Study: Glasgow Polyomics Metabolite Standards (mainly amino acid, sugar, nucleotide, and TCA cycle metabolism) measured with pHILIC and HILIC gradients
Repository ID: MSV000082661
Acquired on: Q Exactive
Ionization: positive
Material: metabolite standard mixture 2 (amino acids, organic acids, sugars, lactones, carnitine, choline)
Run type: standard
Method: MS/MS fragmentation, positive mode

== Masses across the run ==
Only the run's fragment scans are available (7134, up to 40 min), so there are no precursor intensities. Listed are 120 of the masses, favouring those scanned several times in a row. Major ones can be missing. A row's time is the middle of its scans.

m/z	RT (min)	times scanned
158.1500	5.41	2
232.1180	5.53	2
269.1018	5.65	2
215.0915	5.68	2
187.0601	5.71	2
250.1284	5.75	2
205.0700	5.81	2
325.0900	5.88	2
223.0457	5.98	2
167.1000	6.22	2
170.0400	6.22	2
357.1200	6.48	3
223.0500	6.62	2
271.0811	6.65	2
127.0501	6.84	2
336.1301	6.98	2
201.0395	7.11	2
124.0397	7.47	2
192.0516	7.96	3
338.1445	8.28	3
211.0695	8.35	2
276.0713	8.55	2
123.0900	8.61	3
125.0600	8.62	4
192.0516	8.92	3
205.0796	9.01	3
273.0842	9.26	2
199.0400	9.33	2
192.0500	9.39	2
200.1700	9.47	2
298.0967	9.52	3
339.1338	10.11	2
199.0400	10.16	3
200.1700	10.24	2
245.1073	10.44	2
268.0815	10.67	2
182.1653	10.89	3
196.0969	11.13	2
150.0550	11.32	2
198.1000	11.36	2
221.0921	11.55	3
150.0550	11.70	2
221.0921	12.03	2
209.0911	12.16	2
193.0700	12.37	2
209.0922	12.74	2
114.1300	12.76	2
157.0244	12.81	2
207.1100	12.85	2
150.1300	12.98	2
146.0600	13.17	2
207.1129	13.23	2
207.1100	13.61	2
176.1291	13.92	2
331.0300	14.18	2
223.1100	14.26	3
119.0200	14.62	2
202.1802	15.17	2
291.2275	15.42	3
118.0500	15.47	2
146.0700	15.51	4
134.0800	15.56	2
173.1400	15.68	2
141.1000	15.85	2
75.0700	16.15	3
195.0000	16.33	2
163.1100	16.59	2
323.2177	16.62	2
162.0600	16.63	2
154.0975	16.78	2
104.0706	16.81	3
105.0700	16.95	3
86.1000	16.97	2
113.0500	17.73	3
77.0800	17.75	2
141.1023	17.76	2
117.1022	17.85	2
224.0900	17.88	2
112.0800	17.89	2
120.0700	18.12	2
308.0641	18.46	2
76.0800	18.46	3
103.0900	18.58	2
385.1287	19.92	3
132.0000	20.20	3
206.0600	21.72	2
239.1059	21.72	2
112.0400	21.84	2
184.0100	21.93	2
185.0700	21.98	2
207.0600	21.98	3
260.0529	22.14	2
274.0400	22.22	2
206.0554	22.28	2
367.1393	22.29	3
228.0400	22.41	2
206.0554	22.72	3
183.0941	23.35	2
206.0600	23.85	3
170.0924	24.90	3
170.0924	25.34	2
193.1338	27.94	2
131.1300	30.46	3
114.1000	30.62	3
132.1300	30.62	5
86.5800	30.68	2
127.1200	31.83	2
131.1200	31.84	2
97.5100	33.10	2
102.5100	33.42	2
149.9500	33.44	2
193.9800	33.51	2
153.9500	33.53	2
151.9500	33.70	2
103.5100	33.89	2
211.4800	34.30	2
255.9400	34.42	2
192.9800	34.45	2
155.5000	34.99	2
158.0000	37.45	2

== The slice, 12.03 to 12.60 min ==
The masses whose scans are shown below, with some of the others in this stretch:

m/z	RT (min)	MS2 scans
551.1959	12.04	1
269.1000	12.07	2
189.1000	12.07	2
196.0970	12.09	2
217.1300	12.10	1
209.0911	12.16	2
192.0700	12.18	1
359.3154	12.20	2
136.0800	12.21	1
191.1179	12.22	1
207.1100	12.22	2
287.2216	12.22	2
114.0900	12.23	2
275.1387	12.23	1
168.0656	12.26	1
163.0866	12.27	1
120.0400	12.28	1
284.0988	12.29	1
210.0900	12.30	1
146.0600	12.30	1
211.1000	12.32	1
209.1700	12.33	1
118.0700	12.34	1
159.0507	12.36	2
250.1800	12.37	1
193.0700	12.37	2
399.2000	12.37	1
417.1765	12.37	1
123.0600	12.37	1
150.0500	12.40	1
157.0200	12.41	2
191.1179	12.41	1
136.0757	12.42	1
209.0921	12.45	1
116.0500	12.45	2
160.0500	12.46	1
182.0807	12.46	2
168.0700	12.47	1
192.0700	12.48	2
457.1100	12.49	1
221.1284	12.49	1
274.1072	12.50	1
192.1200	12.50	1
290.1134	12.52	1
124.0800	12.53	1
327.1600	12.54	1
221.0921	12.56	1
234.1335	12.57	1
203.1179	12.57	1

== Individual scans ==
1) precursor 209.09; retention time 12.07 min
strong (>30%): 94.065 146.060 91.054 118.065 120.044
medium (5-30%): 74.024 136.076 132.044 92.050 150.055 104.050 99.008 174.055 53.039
Fragments with one fitting formula: 99.008 C4H3O3+, 94.065 C6H8N+, 74.024 C2H4NO2+, 53.039 C4H5+.

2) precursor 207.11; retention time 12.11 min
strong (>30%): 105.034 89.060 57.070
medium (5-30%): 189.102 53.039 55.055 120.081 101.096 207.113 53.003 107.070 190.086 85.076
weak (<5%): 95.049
Fragments with one fitting formula: 101.096 C6H13O+, 89.060 C4H9O2+, 85.076 C4H9N2+, 57.070 C4H9+, 55.055 C4H7+, 53.039 C4H5+. Often a marker: 89.060 (polyethylene glycol unit); isomers are possible.

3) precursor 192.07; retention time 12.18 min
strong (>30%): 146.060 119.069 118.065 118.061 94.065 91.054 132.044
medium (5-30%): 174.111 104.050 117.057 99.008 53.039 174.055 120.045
Fragments with one fitting formula: 118.065 C8H8N+, 53.039 C4H5+.

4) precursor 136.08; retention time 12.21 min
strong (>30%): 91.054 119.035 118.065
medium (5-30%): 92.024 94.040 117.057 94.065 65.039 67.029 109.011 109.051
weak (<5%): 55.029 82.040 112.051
No annotation.

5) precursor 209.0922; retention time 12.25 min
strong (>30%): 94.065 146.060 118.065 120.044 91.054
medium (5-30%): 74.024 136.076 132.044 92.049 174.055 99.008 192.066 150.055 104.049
[M+H]+, C10H12N2O3, c1cccc(C(=O)CC(N)C(=O)O)c1N, Kynurenine [level 2]. Class: Organooxygen compounds.
Assigned peaks: 192.066 C10H10NO3+ loss of NH3 | 174.055 C10H8NO2+ loss of H2O + NH3 | 150.055 C8H8NO2+ loss of C2H5NO | 146.060 C9H8NO+ loss of CH5NO2 | 136.076 C8H10NO+ (piece *CC(=O)c1ccccc1N) | 132.044 C8H6NO+ loss of C2H7NO2 | 120.044 C7H6NO+ (piece *C(=O)c1ccccc1N) | 118.065 C8H8N+ loss of C2H5NO3 | 104.049 C7H6N+ | 99.008 C4H3O3+ | 94.065 C6H8N+ (piece *c1ccccc1N) | 92.049 C6H6N+ (piece *c1ccccc1N) | 91.054 C7H7+ | 74.024 C2H4NO2+

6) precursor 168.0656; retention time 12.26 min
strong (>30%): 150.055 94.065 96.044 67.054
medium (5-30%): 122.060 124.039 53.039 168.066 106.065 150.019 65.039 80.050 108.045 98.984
Formula C8H9NO3, ion [M+H]+. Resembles Pyridoxal (Cc1ncc(CO)c(C=O)c1O) but not peak for peak; possibly an isomer. Belongs to Organoheterocyclic compounds > Pyridines and derivatives.
Assigned peaks: 168.066 precursor | 150.055 C8H8NO2+ loss of H2O | 122.060 C7H8NO+ loss of CH2O2 | 106.065 C7H8N+ loss of CH2O3 | 94.065 C6H8N+ loss of C2H2O3 | 67.054 C5H7+ | 65.039 C5H5+ | 53.039 C4H5+

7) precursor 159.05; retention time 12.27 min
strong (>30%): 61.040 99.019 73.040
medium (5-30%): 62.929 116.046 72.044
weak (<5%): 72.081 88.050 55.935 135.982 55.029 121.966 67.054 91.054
Fragments with one fitting formula: 99.019 C3H3N2O2+, 73.040 C2H5N2O+.

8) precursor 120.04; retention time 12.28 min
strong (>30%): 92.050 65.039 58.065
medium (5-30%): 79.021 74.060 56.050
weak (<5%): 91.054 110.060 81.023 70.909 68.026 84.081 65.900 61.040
No confident match or formula.

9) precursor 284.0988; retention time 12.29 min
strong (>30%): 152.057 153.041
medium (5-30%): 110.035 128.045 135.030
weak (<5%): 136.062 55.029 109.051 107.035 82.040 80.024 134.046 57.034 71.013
Putatively Guanosine (C10H13N5O5, [M+H]+): C1(CO)OC(n2cnc3c(O)nc(=N)[nH]c32)C(O)C1O.
Assigned peaks: 153.041 C5H5N4O2+ | 152.057 C5H6N5O+ (piece *n1cnc2c(O)nc(=N)[nH]c21) | 135.030 C5H3N4O+ | 134.046 C5H4N5+ | 128.045 C4H6N3O2+ | 110.035 C4H4N3O+ | 109.051 C4H5N4+ | 82.040 C3H4N3+ | 57.034 C3H5O+

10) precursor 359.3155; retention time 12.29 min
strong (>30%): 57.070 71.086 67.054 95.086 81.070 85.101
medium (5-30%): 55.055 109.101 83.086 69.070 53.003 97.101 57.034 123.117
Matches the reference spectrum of MG 18:0: C21H42O4, ion [M+H]+.
Assigned peaks: 123.117 C9H15+ | 109.101 C8H13+ | 97.101 C7H13+ | 95.086 C7H11+ | 85.101 C6H13+ | 83.086 C6H11+ | 81.070 C6H9+ | 71.086 C5H11+ | 69.070 C5H9+ | 67.054 C5H7+ | 57.070 C4H9+ | 57.034 C3H5O+ | 55.055 C4H7+

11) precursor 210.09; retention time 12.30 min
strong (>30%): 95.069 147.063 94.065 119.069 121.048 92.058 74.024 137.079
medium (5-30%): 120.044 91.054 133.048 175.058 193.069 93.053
Fragments with one fitting formula: 94.065 C6H8N+, 91.054 C7H7+, 74.024 C2H4NO2+. Often a marker: 91.054 (benzyl or tropylium); isomers are possible.

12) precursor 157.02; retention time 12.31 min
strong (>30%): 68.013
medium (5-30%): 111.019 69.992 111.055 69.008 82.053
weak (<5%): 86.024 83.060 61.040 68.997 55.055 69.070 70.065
No confident match or formula.

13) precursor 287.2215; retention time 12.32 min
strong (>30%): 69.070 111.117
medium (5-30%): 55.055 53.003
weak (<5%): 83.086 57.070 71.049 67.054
Level 2: 2,2,4-Trimethyl-1,3-pentadienol diisobutyrate | C16H30O4 | [M+H]+ | CC(C)C(=O)OCC(C)(C)C(OC(=O)C(C)C)C(C)C. Compound class: Organic acids and derivatives / Carboxylic acids and derivatives.
Assigned peaks: 111.117 C8H15+ | 83.086 C6H11+ | 71.049 C4H7O+ (piece *C(=O)C(C)C) | 69.070 C5H9+ | 55.055 C4H7+

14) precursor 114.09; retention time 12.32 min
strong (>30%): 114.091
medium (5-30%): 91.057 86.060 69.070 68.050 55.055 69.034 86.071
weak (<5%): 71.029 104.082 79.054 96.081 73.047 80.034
Fragments with one fitting formula: 96.081 C6H10N+, 86.071 C3H8N3+, 86.060 C4H8NO+, 69.070 C5H9+, 69.034 C4H5O+, 68.050 C4H6N+, 55.055 C4H7+.

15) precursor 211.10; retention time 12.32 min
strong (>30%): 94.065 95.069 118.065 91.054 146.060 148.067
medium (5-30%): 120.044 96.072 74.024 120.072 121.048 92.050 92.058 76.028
Fragments with one fitting formula: 118.065 C8H8N+, 94.065 C6H8N+, 92.050 C6H6N+, 91.054 C7H7+. Often a marker: 91.054 (benzyl or tropylium); isomers are possible.

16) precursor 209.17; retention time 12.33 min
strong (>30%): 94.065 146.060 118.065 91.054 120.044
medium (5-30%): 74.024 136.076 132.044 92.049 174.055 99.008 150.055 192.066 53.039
Not annotated.

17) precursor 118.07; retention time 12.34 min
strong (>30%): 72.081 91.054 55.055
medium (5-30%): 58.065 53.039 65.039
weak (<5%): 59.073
Fragments with one fitting formula: 72.081 C4H10N+, 58.065 C3H8N+, 55.055 C4H7+.

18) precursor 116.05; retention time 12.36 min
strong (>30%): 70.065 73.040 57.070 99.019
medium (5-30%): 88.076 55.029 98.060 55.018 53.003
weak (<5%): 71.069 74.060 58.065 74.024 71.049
Unknown.

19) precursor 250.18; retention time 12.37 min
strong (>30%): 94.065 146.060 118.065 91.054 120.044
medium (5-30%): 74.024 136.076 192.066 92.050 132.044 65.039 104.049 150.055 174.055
Fragments with one fitting formula: 136.076 C8H10NO+, 118.065 C8H8N+, 104.049 C7H6N+, 94.065 C6H8N+, 92.050 C6H6N+, 91.054 C7H7+, 74.024 C2H4NO2+, 65.039 C5H5+. Often a marker: 136.076 (tyrosine immonium), 91.054 (benzyl or tropylium); isomers are possible.

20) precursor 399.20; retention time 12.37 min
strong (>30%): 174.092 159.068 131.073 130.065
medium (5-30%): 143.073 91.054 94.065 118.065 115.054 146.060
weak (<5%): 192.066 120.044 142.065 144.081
Fragments with one fitting formula: 130.065 C9H8N+, 118.065 C8H8N+, 115.054 C9H7+, 94.065 C6H8N+, 91.054 C7H7+. Often a marker: 130.065 (indole methylene); isomers are possible.

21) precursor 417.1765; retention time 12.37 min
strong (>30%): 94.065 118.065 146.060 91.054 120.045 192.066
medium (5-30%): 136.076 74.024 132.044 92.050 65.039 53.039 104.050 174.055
Fragments with one fitting formula: 136.076 C8H10NO+, 118.065 C8H8N+, 104.050 C7H6N+, 94.065 C6H8N+, 92.050 C6H6N+, 91.054 C7H7+, 74.024 C2H4NO2+, 65.039 C5H5+, 53.039 C4H5+. Often a marker: 136.076 (tyrosine immonium), 91.054 (benzyl or tropylium); isomers are possible.

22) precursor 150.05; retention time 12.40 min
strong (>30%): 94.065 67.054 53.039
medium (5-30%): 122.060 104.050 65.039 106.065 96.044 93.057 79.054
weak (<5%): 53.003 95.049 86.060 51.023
Fragments with one fitting formula: 79.054 C6H7+.

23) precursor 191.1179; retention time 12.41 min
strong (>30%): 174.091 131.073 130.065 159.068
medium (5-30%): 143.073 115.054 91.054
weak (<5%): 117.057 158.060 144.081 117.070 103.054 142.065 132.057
Level 2: 5-methoxytryptamine | C11H14N2O | [M+H]+ | C(CN)c1c[nH]c2ccc(OC)cc12.
Assigned peaks: 174.091 C11H12NO+ loss of NH3 | 159.068 C10H9NO+• | 144.081 C10H10N+ loss of CH5NO | 143.073 C10H9N+• | 142.065 C10H8N+ | 131.073 C9H9N+• | 130.065 C9H8N+ indolylmethyl (quinolinium) | 117.070 C9H9+ loss of C2H6N2O | 115.054 C9H7+ loss of C2H8N2O | 91.054 C7H7+

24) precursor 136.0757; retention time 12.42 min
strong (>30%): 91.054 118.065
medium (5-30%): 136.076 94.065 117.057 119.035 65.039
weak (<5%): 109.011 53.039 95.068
[M+H]+ of 2-Aminoacetophenone (C8H9NO); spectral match. NCC(=O)c1ccccc1 Could also be 2'-Aminoacetophenone (CC(=O)c1ccccc1N).
Assigned peaks: 136.076 precursor | 118.065 C8H8N+ loss of H2O | 117.057 C8H7N+• | 94.065 C6H8N+ loss of C2H2O | 91.054 C7H7+ loss of CH3NO | 65.039 C5H5+ loss of C3H5NO

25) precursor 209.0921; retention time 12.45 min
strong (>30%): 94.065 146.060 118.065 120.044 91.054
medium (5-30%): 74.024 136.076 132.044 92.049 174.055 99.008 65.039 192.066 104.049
Level 2: Kynurenine | C10H12N2O3 | [M+H]+ | C(=O)(O)C(N)CC(=O)c1ccccc1N. Class: Organic oxygen compounds > Organooxygen compounds.
Assigned peaks: 192.066 C10H10NO3+ loss of NH3 | 174.055 C10H8NO2+ loss of H2O + NH3 | 146.060 C9H8NO+ loss of CH5NO2 | 136.076 C8H10NO+ (piece *CC(=O)c1ccccc1N) | 132.044 C8H6NO+ loss of C2H7NO2 | 120.044 C7H6NO+ (piece *C(=O)c1ccccc1N) | 118.065 C8H8N+ loss of C2H5NO3 | 104.049 C7H6N+ | 99.008 C4H3O3+ | 94.065 C6H8N+ (piece *c1ccccc1N) | 92.049 C6H6N+ (piece *c1ccccc1N) | 91.054 C7H7+ | 74.024 C2H4NO2+ | 65.039 C5H5+

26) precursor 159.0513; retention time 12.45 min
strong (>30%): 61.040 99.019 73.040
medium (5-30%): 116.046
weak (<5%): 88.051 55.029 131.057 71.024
C4H6N4O3, seen as [M+H]+. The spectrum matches Allantoin, N=C(O)NC1N=C(O)N=C1O (MSI level 2). Alternative with the same formula: allantonin (NC(=O)Nc1[nH]c(=O)[nH]c1O). Belongs to Organoheterocyclic compounds > Azoles.
Assigned peaks: 116.046 C3H6N3O2+ loss of HNCO | 99.019 C3H3N2O2+ loss of CH4N2O | 73.040 C2H5N2O+ loss of C2H2N2O2 | 71.024 C2H3N2O+ loss of C2H4N2O2 | 55.029 C2H3N2+

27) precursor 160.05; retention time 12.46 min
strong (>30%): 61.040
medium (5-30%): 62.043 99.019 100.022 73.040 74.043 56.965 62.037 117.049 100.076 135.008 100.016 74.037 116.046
No confident match or formula.

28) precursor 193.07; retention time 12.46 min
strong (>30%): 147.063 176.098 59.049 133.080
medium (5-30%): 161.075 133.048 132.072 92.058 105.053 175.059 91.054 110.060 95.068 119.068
Fragments with one fitting formula: 110.060 C6H8NO+, 91.054 C7H7+, 59.049 C3H7O+. Often a marker: 91.054 (benzyl or tropylium); isomers are possible.

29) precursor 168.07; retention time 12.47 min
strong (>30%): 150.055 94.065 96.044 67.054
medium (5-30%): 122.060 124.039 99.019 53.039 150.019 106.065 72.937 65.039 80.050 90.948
Fragments with one fitting formula: 106.065 C7H8N+, 94.065 C6H8N+.

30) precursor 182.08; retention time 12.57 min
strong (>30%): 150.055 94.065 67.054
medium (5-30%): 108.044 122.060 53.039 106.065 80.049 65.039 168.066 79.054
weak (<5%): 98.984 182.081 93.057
Fragments with one fitting formula: 168.066 C8H10NO3+, 122.060 C7H8NO+, 108.044 C6H6NO+, 106.065 C7H8N+, 94.065 C6H8N+, 80.049 C5H6N+, 79.054 C6H7+, 67.054 C5H7+, 65.039 C5H5+, 53.039 C4H5+.

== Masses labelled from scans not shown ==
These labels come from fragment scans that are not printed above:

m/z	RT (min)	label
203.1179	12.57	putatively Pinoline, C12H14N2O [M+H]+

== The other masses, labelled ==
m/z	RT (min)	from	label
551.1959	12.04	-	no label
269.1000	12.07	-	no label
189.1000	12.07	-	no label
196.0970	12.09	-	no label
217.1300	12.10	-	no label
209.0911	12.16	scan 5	putatively Kynurenine, C10H12N2O3 [M+H]+
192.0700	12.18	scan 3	no label
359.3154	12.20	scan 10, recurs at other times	putatively MG 18:0, C21H42O4 [M+H]+ (perhaps background, or a peak's tail)
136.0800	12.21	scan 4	no label
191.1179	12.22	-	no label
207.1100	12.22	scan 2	no label
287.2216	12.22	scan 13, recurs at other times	putatively 2,2,4-Trimethyl-1,3-pentadienol diisobutyrate, C16H30O4 [M+H]+, usually a lab contaminant (perhaps background, or a peak's tail)
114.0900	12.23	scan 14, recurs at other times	no label (perhaps background, or a peak's tail)
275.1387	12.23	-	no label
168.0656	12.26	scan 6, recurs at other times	tentatively Pyridoxal or an isomer, C8H9NO3 [M+H]+ (perhaps background, or a peak's tail)
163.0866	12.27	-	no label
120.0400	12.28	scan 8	no label
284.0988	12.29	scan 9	putatively Guanosine, C10H13N5O5 [M+H]+
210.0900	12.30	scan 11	no label
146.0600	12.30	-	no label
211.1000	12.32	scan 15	no label
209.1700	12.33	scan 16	no label
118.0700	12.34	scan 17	no label
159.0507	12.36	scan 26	putatively Allantoin or an isomer, C4H6N4O3 [M+H]+
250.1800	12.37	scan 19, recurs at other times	no label (perhaps background, or a peak's tail)
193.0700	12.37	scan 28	no label
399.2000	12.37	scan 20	no label
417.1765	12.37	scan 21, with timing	probably [2M+H]+ of the molecule that gives 209.0921 (putatively Kynurenine)
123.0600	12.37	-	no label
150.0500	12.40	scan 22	no label
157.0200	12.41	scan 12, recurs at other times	no label (perhaps background, or a peak's tail)
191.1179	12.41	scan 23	putatively 5-methoxytryptamine, C11H14N2O [M+H]+
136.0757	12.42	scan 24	putatively 2-Aminoacetophenone or an isomer, C8H9NO [M+H]+
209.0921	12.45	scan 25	putatively Kynurenine, C10H12N2O3 [M+H]+
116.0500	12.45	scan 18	no label
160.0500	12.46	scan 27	no label
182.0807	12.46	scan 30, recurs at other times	no label (perhaps background, or a peak's tail)
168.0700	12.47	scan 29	no label
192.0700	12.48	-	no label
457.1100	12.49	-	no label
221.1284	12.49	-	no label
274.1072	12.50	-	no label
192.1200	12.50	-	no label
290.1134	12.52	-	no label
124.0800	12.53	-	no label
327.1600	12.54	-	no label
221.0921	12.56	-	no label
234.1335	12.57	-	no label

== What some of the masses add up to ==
- At 12.45 min, 2 masses probably come from one molecule, putatively Kynurenine (C10H12N2O3): 209.0921 [M+H]+ and 417.1765 [2M+H]+.